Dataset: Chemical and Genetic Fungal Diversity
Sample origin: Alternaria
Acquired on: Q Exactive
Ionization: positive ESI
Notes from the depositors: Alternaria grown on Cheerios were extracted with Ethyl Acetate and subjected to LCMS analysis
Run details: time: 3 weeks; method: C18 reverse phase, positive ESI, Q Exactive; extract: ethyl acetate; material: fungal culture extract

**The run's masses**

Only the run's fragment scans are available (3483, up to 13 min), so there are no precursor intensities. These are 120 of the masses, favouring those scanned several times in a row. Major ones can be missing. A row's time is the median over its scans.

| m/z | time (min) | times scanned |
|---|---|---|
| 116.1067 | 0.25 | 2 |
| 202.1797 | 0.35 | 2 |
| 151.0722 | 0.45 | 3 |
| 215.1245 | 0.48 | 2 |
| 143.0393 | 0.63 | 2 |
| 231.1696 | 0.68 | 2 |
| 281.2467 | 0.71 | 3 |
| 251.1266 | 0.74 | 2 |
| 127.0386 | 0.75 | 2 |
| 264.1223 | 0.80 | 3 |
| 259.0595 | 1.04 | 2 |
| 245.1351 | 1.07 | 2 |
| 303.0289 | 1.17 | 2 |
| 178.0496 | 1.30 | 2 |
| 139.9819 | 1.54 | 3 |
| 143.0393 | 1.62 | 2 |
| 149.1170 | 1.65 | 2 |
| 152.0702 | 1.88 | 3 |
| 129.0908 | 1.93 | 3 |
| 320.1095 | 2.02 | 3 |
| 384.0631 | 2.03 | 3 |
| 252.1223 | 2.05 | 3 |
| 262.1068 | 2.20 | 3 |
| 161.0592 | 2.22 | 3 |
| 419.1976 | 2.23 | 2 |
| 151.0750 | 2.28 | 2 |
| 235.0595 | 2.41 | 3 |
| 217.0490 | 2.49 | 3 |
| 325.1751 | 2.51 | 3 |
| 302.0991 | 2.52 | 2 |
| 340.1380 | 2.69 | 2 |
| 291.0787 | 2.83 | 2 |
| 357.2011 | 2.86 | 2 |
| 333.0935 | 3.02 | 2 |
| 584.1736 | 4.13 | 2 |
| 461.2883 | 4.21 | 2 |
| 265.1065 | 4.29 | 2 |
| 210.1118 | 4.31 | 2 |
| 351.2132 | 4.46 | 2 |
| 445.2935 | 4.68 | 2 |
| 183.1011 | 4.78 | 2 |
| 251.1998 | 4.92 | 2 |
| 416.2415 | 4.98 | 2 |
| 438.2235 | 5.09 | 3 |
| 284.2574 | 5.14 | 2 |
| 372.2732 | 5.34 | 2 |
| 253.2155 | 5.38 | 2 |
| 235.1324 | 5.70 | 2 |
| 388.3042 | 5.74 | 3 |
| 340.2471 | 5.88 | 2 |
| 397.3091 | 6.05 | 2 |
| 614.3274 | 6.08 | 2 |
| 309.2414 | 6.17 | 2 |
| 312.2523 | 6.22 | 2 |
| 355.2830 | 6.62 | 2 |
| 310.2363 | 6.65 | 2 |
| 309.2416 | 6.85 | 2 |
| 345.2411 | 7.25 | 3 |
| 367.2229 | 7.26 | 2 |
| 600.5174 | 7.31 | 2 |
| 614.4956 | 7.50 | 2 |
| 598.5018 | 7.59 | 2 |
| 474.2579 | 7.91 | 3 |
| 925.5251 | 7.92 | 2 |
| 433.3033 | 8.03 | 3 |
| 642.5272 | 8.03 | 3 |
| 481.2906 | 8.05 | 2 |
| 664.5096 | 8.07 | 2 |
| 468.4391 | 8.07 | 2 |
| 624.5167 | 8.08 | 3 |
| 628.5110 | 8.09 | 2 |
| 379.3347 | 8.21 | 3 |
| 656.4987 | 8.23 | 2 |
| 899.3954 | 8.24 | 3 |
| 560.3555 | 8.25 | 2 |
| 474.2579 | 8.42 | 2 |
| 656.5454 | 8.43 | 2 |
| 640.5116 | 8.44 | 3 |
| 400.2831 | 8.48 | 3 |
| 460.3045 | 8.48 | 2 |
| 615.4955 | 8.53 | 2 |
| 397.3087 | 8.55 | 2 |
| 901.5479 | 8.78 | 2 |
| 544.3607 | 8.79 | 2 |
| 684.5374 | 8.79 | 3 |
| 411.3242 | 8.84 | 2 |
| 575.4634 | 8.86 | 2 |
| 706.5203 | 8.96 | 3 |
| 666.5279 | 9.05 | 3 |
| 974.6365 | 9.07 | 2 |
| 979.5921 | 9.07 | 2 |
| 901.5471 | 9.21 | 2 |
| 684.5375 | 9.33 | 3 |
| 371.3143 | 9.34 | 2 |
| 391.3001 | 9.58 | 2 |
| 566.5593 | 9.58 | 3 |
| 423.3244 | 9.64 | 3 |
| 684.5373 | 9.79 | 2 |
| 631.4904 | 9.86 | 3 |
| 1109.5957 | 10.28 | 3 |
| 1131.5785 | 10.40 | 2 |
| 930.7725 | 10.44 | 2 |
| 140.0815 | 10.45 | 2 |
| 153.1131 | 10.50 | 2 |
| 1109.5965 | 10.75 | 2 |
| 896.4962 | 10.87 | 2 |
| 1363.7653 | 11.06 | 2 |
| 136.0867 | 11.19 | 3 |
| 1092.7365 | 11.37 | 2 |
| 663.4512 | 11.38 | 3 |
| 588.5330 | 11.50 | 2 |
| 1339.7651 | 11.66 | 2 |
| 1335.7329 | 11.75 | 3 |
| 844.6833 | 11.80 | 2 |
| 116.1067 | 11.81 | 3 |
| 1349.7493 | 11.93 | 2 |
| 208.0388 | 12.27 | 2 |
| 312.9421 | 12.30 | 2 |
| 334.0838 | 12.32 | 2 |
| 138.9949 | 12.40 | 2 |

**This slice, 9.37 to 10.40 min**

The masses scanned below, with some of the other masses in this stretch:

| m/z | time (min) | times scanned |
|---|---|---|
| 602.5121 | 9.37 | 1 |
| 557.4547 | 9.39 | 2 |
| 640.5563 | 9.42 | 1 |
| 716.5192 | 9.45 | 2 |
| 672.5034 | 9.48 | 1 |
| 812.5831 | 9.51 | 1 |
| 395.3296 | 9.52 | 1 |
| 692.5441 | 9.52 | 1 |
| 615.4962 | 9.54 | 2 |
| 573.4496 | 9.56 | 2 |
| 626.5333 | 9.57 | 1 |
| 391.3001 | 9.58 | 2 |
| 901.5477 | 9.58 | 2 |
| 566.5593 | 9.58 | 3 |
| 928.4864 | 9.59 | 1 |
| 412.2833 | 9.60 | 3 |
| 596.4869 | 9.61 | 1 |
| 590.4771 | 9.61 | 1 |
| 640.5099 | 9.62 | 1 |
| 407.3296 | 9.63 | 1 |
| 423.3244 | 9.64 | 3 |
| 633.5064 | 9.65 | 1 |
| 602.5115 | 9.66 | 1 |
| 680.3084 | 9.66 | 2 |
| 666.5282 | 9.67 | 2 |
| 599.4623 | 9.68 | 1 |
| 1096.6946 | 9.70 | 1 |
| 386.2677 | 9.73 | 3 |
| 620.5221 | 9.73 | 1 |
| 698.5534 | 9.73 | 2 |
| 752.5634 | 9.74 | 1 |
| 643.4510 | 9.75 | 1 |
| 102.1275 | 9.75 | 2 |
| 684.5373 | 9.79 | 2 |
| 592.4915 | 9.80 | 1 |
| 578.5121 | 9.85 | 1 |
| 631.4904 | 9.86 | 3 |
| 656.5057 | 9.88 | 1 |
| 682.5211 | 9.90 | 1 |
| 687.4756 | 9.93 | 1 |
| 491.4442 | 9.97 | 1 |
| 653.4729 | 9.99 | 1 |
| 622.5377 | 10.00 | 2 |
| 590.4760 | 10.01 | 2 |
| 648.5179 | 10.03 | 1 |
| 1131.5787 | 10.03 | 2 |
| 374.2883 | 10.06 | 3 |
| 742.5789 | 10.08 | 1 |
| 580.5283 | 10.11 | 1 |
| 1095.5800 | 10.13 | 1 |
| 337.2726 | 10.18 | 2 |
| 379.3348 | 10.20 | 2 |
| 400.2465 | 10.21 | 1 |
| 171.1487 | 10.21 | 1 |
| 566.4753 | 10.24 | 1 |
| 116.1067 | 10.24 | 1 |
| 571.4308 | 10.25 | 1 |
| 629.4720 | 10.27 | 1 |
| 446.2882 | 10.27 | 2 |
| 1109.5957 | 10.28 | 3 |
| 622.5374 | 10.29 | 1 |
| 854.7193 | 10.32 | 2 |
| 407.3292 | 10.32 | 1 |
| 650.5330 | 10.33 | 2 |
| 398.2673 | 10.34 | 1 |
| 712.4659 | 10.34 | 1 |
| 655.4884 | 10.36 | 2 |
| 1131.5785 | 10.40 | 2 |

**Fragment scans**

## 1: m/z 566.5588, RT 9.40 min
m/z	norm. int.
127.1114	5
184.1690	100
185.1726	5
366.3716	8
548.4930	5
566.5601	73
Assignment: Likely formula C35H71N3O2 ([M+H]+, ion C35H72N3O2+). Estimated probability 0.87. Likely class: Fatty Acyls.
Chance of each structure for C35H71N3O2 [M+H]+:
- CCCCCCCCCCCCCCCCCCCC(=O)NCCCCNCCCNC(=O)CCCCCCC (in silico), p=14%
- not listed, p=86%
Annotated peaks:
- 127.1114 = C8H15O+
- 184.1690 = C11H22NO+
- 366.3716 = C24H48NO+
- 566.5601 = precursor

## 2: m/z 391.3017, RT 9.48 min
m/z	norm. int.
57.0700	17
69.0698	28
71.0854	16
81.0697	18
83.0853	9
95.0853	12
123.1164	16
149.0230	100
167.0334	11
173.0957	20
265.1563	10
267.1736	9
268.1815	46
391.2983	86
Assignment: Low-mass fragments fit 123.1164 C9H15+, 95.0853 C7H11+, 83.0853 C6H11+, 81.0697 C6H9+, 71.0854 C5H11+, 69.0698 C5H9+, 57.0700 C4H9+.

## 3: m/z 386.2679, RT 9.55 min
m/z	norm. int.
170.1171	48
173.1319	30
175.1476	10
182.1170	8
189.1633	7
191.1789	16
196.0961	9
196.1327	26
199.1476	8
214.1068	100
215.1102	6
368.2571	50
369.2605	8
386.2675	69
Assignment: Likely formula C24H35NO3 ([M+H]+, ion C24H36NO3+). Estimated probability 0.92.
Annotated peaks:
- 170.1171 = C9H16NO2+
- 173.1319 = C13H17+
- 175.1476 = C13H19+
- 182.1170 = C10H16NO2+
- 189.1633 = C14H21+
- 191.1789 = C14H23+
- 196.0961 = C10H14NO3+
- 196.1327 = C11H18NO2+
- 199.1476 = C15H19+
- 368.2571 = C24H34NO2+
- 386.2675 = precursor

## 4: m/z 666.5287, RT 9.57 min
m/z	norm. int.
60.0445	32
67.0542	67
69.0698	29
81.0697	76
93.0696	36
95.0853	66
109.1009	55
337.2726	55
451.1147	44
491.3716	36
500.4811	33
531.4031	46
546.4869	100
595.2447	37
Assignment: Tentative composition C39H72NO7+. Another ion of the same compound would help confirm this. Estimated probability 0.53.
Annotated peaks:
- 60.0445 = C2H6NO+
- 67.0542 = C5H7+
- 69.0698 = C5H9+
- 81.0697 = C6H9+
- 93.0696 = C7H9+
- 95.0853 = C7H11+
- 109.1009 = C8H13+
- 337.2726 = C21H37O3+
- 491.3716 = C30H51O5+
- 500.4811 = C34H62NO+
- 546.4869 = C35H64NO3+

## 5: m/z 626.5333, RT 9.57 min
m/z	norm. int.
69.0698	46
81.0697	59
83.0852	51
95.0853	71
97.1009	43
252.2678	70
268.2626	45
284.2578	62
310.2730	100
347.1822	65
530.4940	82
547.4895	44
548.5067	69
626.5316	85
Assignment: Tentative composition C37H72NO6+. Estimated probability 0.83.
Annotated peaks:
- 69.0698 = C5H9+
- 81.0697 = C6H9+
- 83.0852 = C6H11+
- 95.0853 = C7H11+
- 97.1009 = C7H13+
- 252.2678 = C17H34N+
- 268.2626 = C17H34NO+
- 284.2578 = C17H34NO2+
- 310.2730 = C19H36NO2+
- 626.5316 = precursor

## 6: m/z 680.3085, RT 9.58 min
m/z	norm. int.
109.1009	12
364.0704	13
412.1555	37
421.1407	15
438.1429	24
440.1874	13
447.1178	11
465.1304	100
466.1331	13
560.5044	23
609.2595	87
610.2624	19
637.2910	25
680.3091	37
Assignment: Low-mass fragments fit 109.1009 C8H13+.

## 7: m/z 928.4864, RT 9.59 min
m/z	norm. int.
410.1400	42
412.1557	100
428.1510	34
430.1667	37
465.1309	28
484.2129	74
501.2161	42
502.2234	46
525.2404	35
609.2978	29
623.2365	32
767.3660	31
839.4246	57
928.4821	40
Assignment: Unknown.

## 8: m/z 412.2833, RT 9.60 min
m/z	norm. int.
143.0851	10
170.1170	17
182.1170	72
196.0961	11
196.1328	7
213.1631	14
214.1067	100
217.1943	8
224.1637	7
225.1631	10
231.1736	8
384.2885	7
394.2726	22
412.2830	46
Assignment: Composition C26H38NO3+; not identified further. Estimated probability 0.99. Likely class: Prenol lipids.
Annotated peaks:
- 143.0851 = C11H11+
- 170.1170 = C9H16NO2+
- 182.1170 = C10H16NO2+
- 196.0961 = C10H14NO3+
- 196.1328 = C11H18NO2+
- 213.1631 = C16H21+
- 217.1943 = C16H25+
- 224.1637 = C13H22NO2+
- 225.1631 = C17H21+
- 231.1736 = C16H23O+
- 384.2885 = C25H38NO2+
- 394.2726 = C26H36NO2+
- 412.2830 = precursor

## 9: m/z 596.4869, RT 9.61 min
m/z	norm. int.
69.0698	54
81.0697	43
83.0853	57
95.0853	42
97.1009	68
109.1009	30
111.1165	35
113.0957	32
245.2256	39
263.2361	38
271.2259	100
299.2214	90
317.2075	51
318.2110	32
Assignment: Tentative composition C35H66NO6+. Estimated probability 0.59.
Annotated peaks:
- 69.0698 = C5H9+
- 81.0697 = C6H9+
- 83.0853 = C6H11+
- 95.0853 = C7H11+
- 97.1009 = C7H13+
- 109.1009 = C8H13+
- 111.1165 = C8H15+
- 113.0957 = C7H13O+
- 245.2256 = C18H29+
- 263.2361 = C18H31O+
- 271.2259 = C16H31O3+
- 299.2214 = C17H31O4+

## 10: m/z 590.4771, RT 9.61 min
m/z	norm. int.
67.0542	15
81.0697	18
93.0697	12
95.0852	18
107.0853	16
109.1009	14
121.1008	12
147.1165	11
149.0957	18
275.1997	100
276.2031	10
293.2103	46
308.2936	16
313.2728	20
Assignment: Tentative composition C36H64NO5+. Another ion of the same compound would help confirm this. Estimated probability 0.70.
Annotated peaks:
- 67.0542 = C5H7+
- 81.0697 = C6H9+
- 93.0697 = C7H9+
- 95.0852 = C7H11+
- 107.0853 = C8H11+
- 109.1009 = C8H13+
- 147.1165 = C11H15+
- 149.0957 = C10H13O+
- 275.1997 = C18H27O2+
- 293.2103 = C18H29O3+
- 308.2936 = C20H38NO+
- 313.2728 = C19H37O3+

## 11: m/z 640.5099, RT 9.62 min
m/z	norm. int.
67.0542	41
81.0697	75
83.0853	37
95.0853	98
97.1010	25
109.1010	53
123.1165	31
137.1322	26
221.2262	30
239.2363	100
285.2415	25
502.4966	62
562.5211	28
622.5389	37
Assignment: Low-mass fragments fit 137.1322 C10H17+, 123.1165 C9H15+, 109.1010 C8H13+, 97.1010 C7H13+, 95.0853 C7H11+, 83.0853 C6H11+, 81.0697 C6H9+, 67.0542 C5H7+.

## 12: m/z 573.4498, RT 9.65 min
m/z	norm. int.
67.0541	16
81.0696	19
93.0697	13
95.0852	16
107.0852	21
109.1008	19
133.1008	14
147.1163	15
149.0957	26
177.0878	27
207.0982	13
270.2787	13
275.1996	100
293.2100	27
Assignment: Tentative composition C36H61O5+. Another ion of the same compound would help confirm this. Estimated probability 0.74.
Annotated peaks:
- 67.0541 = C5H7+
- 81.0696 = C6H9+
- 93.0697 = C7H9+
- 95.0852 = C7H11+
- 107.0852 = C8H11+
- 109.1008 = C8H13+
- 133.1008 = C10H13+
- 147.1163 = C11H15+
- 149.0957 = C10H13O+
- 275.1996 = C18H27O2+
- 293.2100 = C18H29O3+

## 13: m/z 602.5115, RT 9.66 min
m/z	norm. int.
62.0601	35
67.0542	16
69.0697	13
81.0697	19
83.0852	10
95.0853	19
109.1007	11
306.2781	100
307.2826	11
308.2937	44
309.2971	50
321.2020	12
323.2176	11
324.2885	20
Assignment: Tentative composition C38H68NO4+. Estimated probability 0.85.
Annotated peaks:
- 62.0601 = C2H8NO+
- 67.0542 = C5H7+
- 69.0697 = C5H9+
- 81.0697 = C6H9+
- 83.0852 = C6H11+
- 95.0853 = C7H11+
- 109.1007 = C8H13+
- 306.2781 = C20H36NO+
- 308.2937 = C20H38NO+
- 324.2885 = C20H38NO2+

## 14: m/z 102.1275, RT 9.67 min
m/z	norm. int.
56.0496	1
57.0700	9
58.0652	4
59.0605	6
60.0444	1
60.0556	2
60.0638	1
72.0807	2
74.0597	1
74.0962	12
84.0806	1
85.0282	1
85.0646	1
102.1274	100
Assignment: Tentatively Triethylamine, CCN(CC)CC (C6H15N, [M+H]+). Estimated probability 0.61. Likely class: Organonitrogen compounds.
Chance of each structure for C6H15N [M+H]+:
- Triethylamine, CCN(CC)CC, p=61%
- N,N-dimethylbutylamine, CCCCN(C)C, p=4%
- hexylamine, CCCCCCN, p=3%
- not listed, p=32%
Annotated peaks:
- 57.0700 = C4H9+
- 58.0652 = C3H8N+
- 72.0807 = C4H10N+
- 74.0962 = C4H12N+
- 102.1274 = precursor

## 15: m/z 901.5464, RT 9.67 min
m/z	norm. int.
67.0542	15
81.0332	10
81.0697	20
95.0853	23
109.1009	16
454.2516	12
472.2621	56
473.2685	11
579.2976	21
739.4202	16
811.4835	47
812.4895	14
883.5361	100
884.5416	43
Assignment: Precursor loses H2O to 883.5361. Low-mass fragments fit 109.1009 C8H13+, 95.0853 C7H11+, 81.0697 C6H9+, 81.0332 C5H5O+, 67.0542 C5H7+.

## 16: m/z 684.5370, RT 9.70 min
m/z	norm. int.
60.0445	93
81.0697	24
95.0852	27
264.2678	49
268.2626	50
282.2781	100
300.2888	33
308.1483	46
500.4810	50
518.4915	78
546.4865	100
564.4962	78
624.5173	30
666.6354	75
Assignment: Fragments are those of a hexosylceramide. Mass fits HexCer 33:2;O2, C39H73NO8, as [M+H]+.
Annotated peaks:
- 60.0445 = C2H6NO+
- 81.0697 = C6H9+
- 95.0852 = C7H11+
- 264.2678 = C18H34N+
- 268.2626 = C17H34NO+
- 282.2781 = C18H36NO+
- 300.2888 = C18H38NO2+
- 308.1483 = C16H22NO5+
- 500.4810 = C34H62NO+
- 518.4915 = C34H64NO2+
- 546.4865 = C35H64NO3+
- 564.4962 = C35H66NO4+
- 624.5173 = C37H70NO6+

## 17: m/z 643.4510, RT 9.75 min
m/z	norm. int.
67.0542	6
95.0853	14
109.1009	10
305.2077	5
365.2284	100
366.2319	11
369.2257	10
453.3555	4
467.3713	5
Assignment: Low-mass fragments fit 109.1009 C8H13+, 95.0853 C7H11+, 67.0542 C5H7+.

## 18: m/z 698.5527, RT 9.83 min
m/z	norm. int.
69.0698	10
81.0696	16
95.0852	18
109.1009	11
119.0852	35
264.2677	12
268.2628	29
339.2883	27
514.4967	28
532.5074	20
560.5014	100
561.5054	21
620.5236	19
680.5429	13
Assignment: Likely formula C40H75NO8 ([M+H]+, ion C40H76NO8+). Estimated probability 0.97. Likely class: Carboxylic acids and derivatives.
Annotated peaks:
- 69.0698 = C5H9+
- 81.0696 = C6H9+
- 95.0852 = C7H11+
- 109.1009 = C8H13+
- 119.0852 = C9H11+
- 264.2677 = C18H34N+
- 268.2628 = C17H34NO+
- 339.2883 = C21H39O3+
- 514.4967 = C35H64NO+
- 532.5074 = C35H66NO2+
- 560.5014 = C36H66NO3+
- 620.5236 = C38H70NO5+
- 680.5429 = C40H74NO7+

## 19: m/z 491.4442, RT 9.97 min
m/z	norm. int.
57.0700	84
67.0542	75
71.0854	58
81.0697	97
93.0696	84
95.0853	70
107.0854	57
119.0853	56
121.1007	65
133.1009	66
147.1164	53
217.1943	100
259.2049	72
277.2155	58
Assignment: Likely formula C32H58O3 ([M+H]+, ion C32H59O3+). Estimated probability 0.81.
Annotated peaks:
- 57.0700 = C4H9+
- 67.0542 = C5H7+
- 71.0854 = C5H11+
- 81.0697 = C6H9+
- 93.0696 = C7H9+
- 95.0853 = C7H11+
- 107.0854 = C8H11+
- 119.0853 = C9H11+
- 133.1009 = C10H13+
- 147.1164 = C11H15+
- 217.1943 = C16H25+
- 259.2049 = C18H27O+
- 277.2155 = C18H29O2+

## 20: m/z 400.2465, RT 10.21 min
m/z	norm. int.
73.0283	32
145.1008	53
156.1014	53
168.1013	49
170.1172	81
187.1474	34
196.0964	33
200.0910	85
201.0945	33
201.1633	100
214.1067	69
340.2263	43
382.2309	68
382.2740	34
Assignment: Likely formula C24H33NO4 ([M+H]+, ion C24H34NO4+). Estimated probability 0.93.
Chance of each structure for C24H33NO4 [M+H]+:
- CC=CC=CC1C=CC2CC(C)CCC2C1(C)C(=O)C1C(=O)NC(C(C)O)C1=O, p=17%
- CC=CC=CC1C=CC2CC(C)CCC2C1(C)C(=O)C1=C(O)C(CO)N(C)C1=O (in silico), p=7%
- not listed, p=76%
Annotated peaks:
- 73.0283 = C3H5O2+
- 145.1008 = C11H13+
- 156.1014 = C8H14NO2+
- 168.1013 = C9H14NO2+
- 170.1172 = C9H16NO2+
- 187.1474 = C14H19+
- 196.0964 = C10H14NO3+
- 200.0910 = C9H14NO4+
- 201.1633 = C15H21+
- 214.1067 = C10H16NO4+
- 340.2263 = C22H30NO2+

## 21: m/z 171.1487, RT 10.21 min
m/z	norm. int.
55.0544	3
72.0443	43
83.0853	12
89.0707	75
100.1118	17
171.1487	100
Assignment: Likely formula C9H18N2O ([M+H]+, ion C9H19N2O+). Estimated probability 0.92.
Annotated peaks:
- 55.0544 = C4H7+
- 72.0443 = C3H6NO+
- 83.0853 = C6H11+
- 89.0707 = C3H9N2O+
- 100.1118 = C6H14N+
- 171.1487 = precursor

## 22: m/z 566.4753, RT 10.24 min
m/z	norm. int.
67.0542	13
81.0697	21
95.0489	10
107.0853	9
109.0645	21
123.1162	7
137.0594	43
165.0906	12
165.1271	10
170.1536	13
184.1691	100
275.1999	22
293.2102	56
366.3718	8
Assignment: Tentative composition C34H64NO5+. Another ion of the same compound would help confirm this. Estimated probability 0.51.
Annotated peaks:
- 67.0542 = C5H7+
- 81.0697 = C6H9+
- 95.0489 = C6H7O+
- 107.0853 = C8H11+
- 109.0645 = C7H9O+
- 123.1162 = C9H15+
- 137.0594 = C8H9O2+
- 165.0906 = C10H13O2+
- 165.1271 = C11H17O+
- 170.1536 = C10H20NO+
- 184.1691 = C11H22NO+
- 275.1999 = C18H27O2+
- 293.2102 = C18H29O3+
- 366.3718 = C24H48NO+

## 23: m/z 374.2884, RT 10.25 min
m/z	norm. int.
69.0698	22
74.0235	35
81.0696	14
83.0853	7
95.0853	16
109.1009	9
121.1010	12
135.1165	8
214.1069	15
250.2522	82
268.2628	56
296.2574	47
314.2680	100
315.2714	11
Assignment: Likely formula C20H39NO5 ([M+H]+, ion C20H40NO5+). Estimated probability 0.96. Likely class: Carboxylic acids and derivatives.
Chance of each structure for C20H39NO5 [M+H]+:
- CCCCCCCCCCCCCC(CC(O)C(N)C(=O)O)OC(C)=O (in silico), p=12%
- not listed, p=88%
Annotated peaks:
- 69.0698 = C5H9+
- 74.0235 = C2H4NO2+
- 81.0696 = C6H9+
- 83.0853 = C6H11+
- 95.0853 = C7H11+
- 109.1009 = C8H13+
- 135.1165 = C10H15+
- 250.2522 = C17H32N+
- 268.2628 = C17H34NO+
- 296.2574 = C18H34NO2+
- 314.2680 = C18H36NO3+

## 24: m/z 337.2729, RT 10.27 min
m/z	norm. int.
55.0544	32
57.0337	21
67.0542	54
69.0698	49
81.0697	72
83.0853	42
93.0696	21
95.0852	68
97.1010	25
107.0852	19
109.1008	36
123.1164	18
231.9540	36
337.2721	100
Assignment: Composition C21H37O3+; not identified further. May be an in-source fragment. Estimated probability 1.00.
Annotated peaks:
- 55.0544 = C4H7+
- 57.0337 = C3H5O+
- 67.0542 = C5H7+
- 69.0698 = C5H9+
- 81.0697 = C6H9+
- 83.0853 = C6H11+
- 93.0696 = C7H9+
- 95.0852 = C7H11+
- 97.1010 = C7H13+
- 107.0852 = C8H11+
- 109.1008 = C8H13+
- 123.1164 = C9H15+
- 337.2721 = precursor

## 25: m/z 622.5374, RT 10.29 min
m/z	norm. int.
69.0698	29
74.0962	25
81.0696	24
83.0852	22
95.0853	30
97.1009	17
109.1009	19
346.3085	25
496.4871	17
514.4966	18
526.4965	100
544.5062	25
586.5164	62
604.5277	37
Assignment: Likely formula C38H71NO5 ([M+H]+, ion C38H72NO5+). Estimated probability 0.91.
Annotated peaks:
- 69.0698 = C5H9+
- 74.0962 = C4H12N+
- 81.0696 = C6H9+
- 83.0852 = C6H11+
- 95.0853 = C7H11+
- 97.1009 = C7H13+
- 109.1009 = C8H13+
- 346.3085 = C23H40NO+
- 496.4871 = C35H62N+
- 514.4966 = C35H64NO+
- 526.4965 = C36H64NO+
- 544.5062 = C36H66NO2+
- 586.5164 = C38H68NO3+
- 604.5277 = C38H70NO4+

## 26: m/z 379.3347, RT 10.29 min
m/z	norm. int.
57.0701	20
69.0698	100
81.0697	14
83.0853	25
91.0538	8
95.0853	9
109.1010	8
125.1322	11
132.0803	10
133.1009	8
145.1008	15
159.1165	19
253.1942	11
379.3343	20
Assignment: Composition C28H43+; not identified further. Estimated probability 1.00. Likely class: Steroids and steroid derivatives.
Chance of each structure:
- Ergosterol, CC(C)C(C)C=CC(C)C1CCC2C3=CC=C4CC(O)CCC4(C)C3CCC21C as [M+H-H2O]+, p=26%
- CC(C)C(C)C=CC(C)C1CCC2C3C(O)C=C4CC(O)CCC4(C)C3CCC12C as [M+H-2H2O]+, p=8%
- CC1=C(C=CC2=CCCC3(C)C2CCC3C(C)C=CC(C)C(C)C)CC(O)CC1 as [M+H-H2O]+, p=4%
- ergosta-7,22-diene-3beta,6beta-diol, CC(C)C(C)C=CC(C)C1CCC2C3=CC(O)C4CC(O)CCC4(C)C3CCC21C as [M+H-2H2O]+, p=3%
- not listed, p=59%
Annotated peaks:
- 57.0701 = C4H9+
- 69.0698 = C5H9+
- 81.0697 = C6H9+
- 83.0853 = C6H11+
- 91.0538 = C7H7+
- 95.0853 = C7H11+
- 109.1010 = C8H13+
- 125.1322 = C9H17+
- 133.1009 = C10H13+
- 145.1008 = C11H13+
- 159.1165 = C12H15+
- 253.1942 = C19H25+
- 379.3343 = precursor

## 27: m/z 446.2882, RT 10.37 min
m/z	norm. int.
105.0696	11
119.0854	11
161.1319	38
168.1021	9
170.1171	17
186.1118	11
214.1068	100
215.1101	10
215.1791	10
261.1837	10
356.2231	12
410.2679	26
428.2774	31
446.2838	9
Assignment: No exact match. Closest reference: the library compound, CCC(C)c1c(O)c(C(=O)C2C3C(C)CC(C)CC3C=CC2C2(C)OC2C)c(O)n1C ([M+H]+ 430.2952), shifted by +15.9949 (+O). Formula C26H39NO5, [M+H]+. Likely change: an extra oxygen (hydroxylated or oxidized form). The formula is firmer than the structure.
Annotated peaks:
- 105.0696 = C8H9+
- 119.0854 = C9H11+
- 161.1319 = C12H17+
- 168.1021 = C9H14NO2+
- 170.1171 = C9H16NO2+
- 186.1118 = C9H16NO3+
- 214.1068 = C10H16NO4+
- 215.1791 = C16H23+
- 261.1837 = C17H25O2+
- 410.2679 = C26H36NO3+
- 428.2774 = C26H38NO4+
- 446.2838 = precursor

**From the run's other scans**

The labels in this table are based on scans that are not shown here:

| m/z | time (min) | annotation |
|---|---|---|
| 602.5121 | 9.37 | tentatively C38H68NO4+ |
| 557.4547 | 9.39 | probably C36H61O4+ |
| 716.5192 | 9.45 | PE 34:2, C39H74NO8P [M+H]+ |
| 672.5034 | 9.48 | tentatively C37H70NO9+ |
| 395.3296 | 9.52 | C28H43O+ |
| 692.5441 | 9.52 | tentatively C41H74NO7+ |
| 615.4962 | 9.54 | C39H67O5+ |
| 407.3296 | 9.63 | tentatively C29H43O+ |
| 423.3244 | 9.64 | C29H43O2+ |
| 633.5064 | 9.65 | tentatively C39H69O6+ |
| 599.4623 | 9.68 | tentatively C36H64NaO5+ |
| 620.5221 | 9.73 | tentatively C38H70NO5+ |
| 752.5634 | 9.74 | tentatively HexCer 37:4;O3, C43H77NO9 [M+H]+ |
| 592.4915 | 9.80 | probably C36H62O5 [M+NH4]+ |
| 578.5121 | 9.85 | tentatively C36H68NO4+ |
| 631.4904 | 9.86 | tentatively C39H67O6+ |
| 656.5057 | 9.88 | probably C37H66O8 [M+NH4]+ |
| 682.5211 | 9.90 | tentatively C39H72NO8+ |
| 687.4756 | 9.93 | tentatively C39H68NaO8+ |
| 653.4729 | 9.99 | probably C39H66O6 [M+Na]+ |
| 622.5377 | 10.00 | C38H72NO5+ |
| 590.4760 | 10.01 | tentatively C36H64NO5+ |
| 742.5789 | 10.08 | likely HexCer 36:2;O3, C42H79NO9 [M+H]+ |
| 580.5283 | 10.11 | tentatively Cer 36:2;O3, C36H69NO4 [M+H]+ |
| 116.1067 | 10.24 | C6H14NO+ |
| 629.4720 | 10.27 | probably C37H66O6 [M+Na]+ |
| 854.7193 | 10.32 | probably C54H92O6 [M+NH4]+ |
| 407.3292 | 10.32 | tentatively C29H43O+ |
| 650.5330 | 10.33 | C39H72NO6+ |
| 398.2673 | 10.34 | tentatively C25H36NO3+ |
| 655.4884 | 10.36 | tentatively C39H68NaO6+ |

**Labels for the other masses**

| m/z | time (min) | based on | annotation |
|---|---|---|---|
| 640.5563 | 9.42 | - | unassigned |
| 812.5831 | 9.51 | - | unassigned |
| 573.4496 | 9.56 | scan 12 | tentatively C36H61O5+ |
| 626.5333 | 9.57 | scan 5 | tentatively C37H72NO6+ |
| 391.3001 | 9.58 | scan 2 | unassigned |
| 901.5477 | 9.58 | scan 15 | unassigned |
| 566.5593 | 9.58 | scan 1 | probably C35H71N3O2 [M+H]+ |
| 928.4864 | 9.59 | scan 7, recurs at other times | unassigned (perhaps background, or a peak's tail) |
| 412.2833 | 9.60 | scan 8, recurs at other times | C26H38NO3+ (perhaps background, or a peak's tail) |
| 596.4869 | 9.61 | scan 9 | tentatively C35H66NO6+ |
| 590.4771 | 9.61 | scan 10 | tentatively C36H64NO5+ |
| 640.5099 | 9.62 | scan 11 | unassigned |
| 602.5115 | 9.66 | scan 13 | tentatively C38H68NO4+ |
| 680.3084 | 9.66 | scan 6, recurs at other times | unassigned (perhaps background, or a peak's tail) |
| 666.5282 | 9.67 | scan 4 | tentatively C39H72NO7+ |
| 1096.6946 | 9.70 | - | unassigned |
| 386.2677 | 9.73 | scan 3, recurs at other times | probably C24H35NO3 [M+H]+ (perhaps background, or a peak's tail) |
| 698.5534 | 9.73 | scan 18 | probably C40H75NO8 [M+H]+ |
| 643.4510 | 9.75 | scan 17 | unassigned |
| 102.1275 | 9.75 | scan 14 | tentatively Triethylamine, C6H15N [M+H]+, usually a lab contaminant |
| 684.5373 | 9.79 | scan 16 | HexCer 33:2;O2, C39H73NO8 [M+H]+ |
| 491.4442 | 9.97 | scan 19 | probably C32H58O3 [M+H]+ |
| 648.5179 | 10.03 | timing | probably [M+NH4]+ of the molecule that gives 653.4729 (C39H66O6) |
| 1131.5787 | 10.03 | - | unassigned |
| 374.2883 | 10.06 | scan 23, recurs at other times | probably C20H39NO5 [M+H]+ (perhaps background, or a peak's tail) |
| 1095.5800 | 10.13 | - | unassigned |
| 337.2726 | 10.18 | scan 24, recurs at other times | C21H37O3+ (perhaps background, or a peak's tail) |
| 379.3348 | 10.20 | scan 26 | C28H43+ |
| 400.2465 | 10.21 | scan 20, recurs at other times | probably C24H33NO4 [M+H]+ (perhaps background, or a peak's tail) |
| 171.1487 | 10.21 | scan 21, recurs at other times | probably C9H18N2O [M+H]+ (perhaps background, or a peak's tail) |
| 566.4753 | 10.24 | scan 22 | tentatively C34H64NO5+ |
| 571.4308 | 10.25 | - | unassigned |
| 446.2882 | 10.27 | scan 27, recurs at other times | probably C26H39NO5 [M+H]+ (perhaps background, or a peak's tail) |
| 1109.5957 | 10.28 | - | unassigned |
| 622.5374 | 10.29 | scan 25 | probably C38H71NO5 [M+H]+ |
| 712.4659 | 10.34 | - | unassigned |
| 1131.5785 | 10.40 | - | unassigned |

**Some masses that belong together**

- At 9.99 min, 2 masses probably come from one molecule, C39H66O6: 653.4729 [M+Na]+ and 648.5179 [M+NH4]+.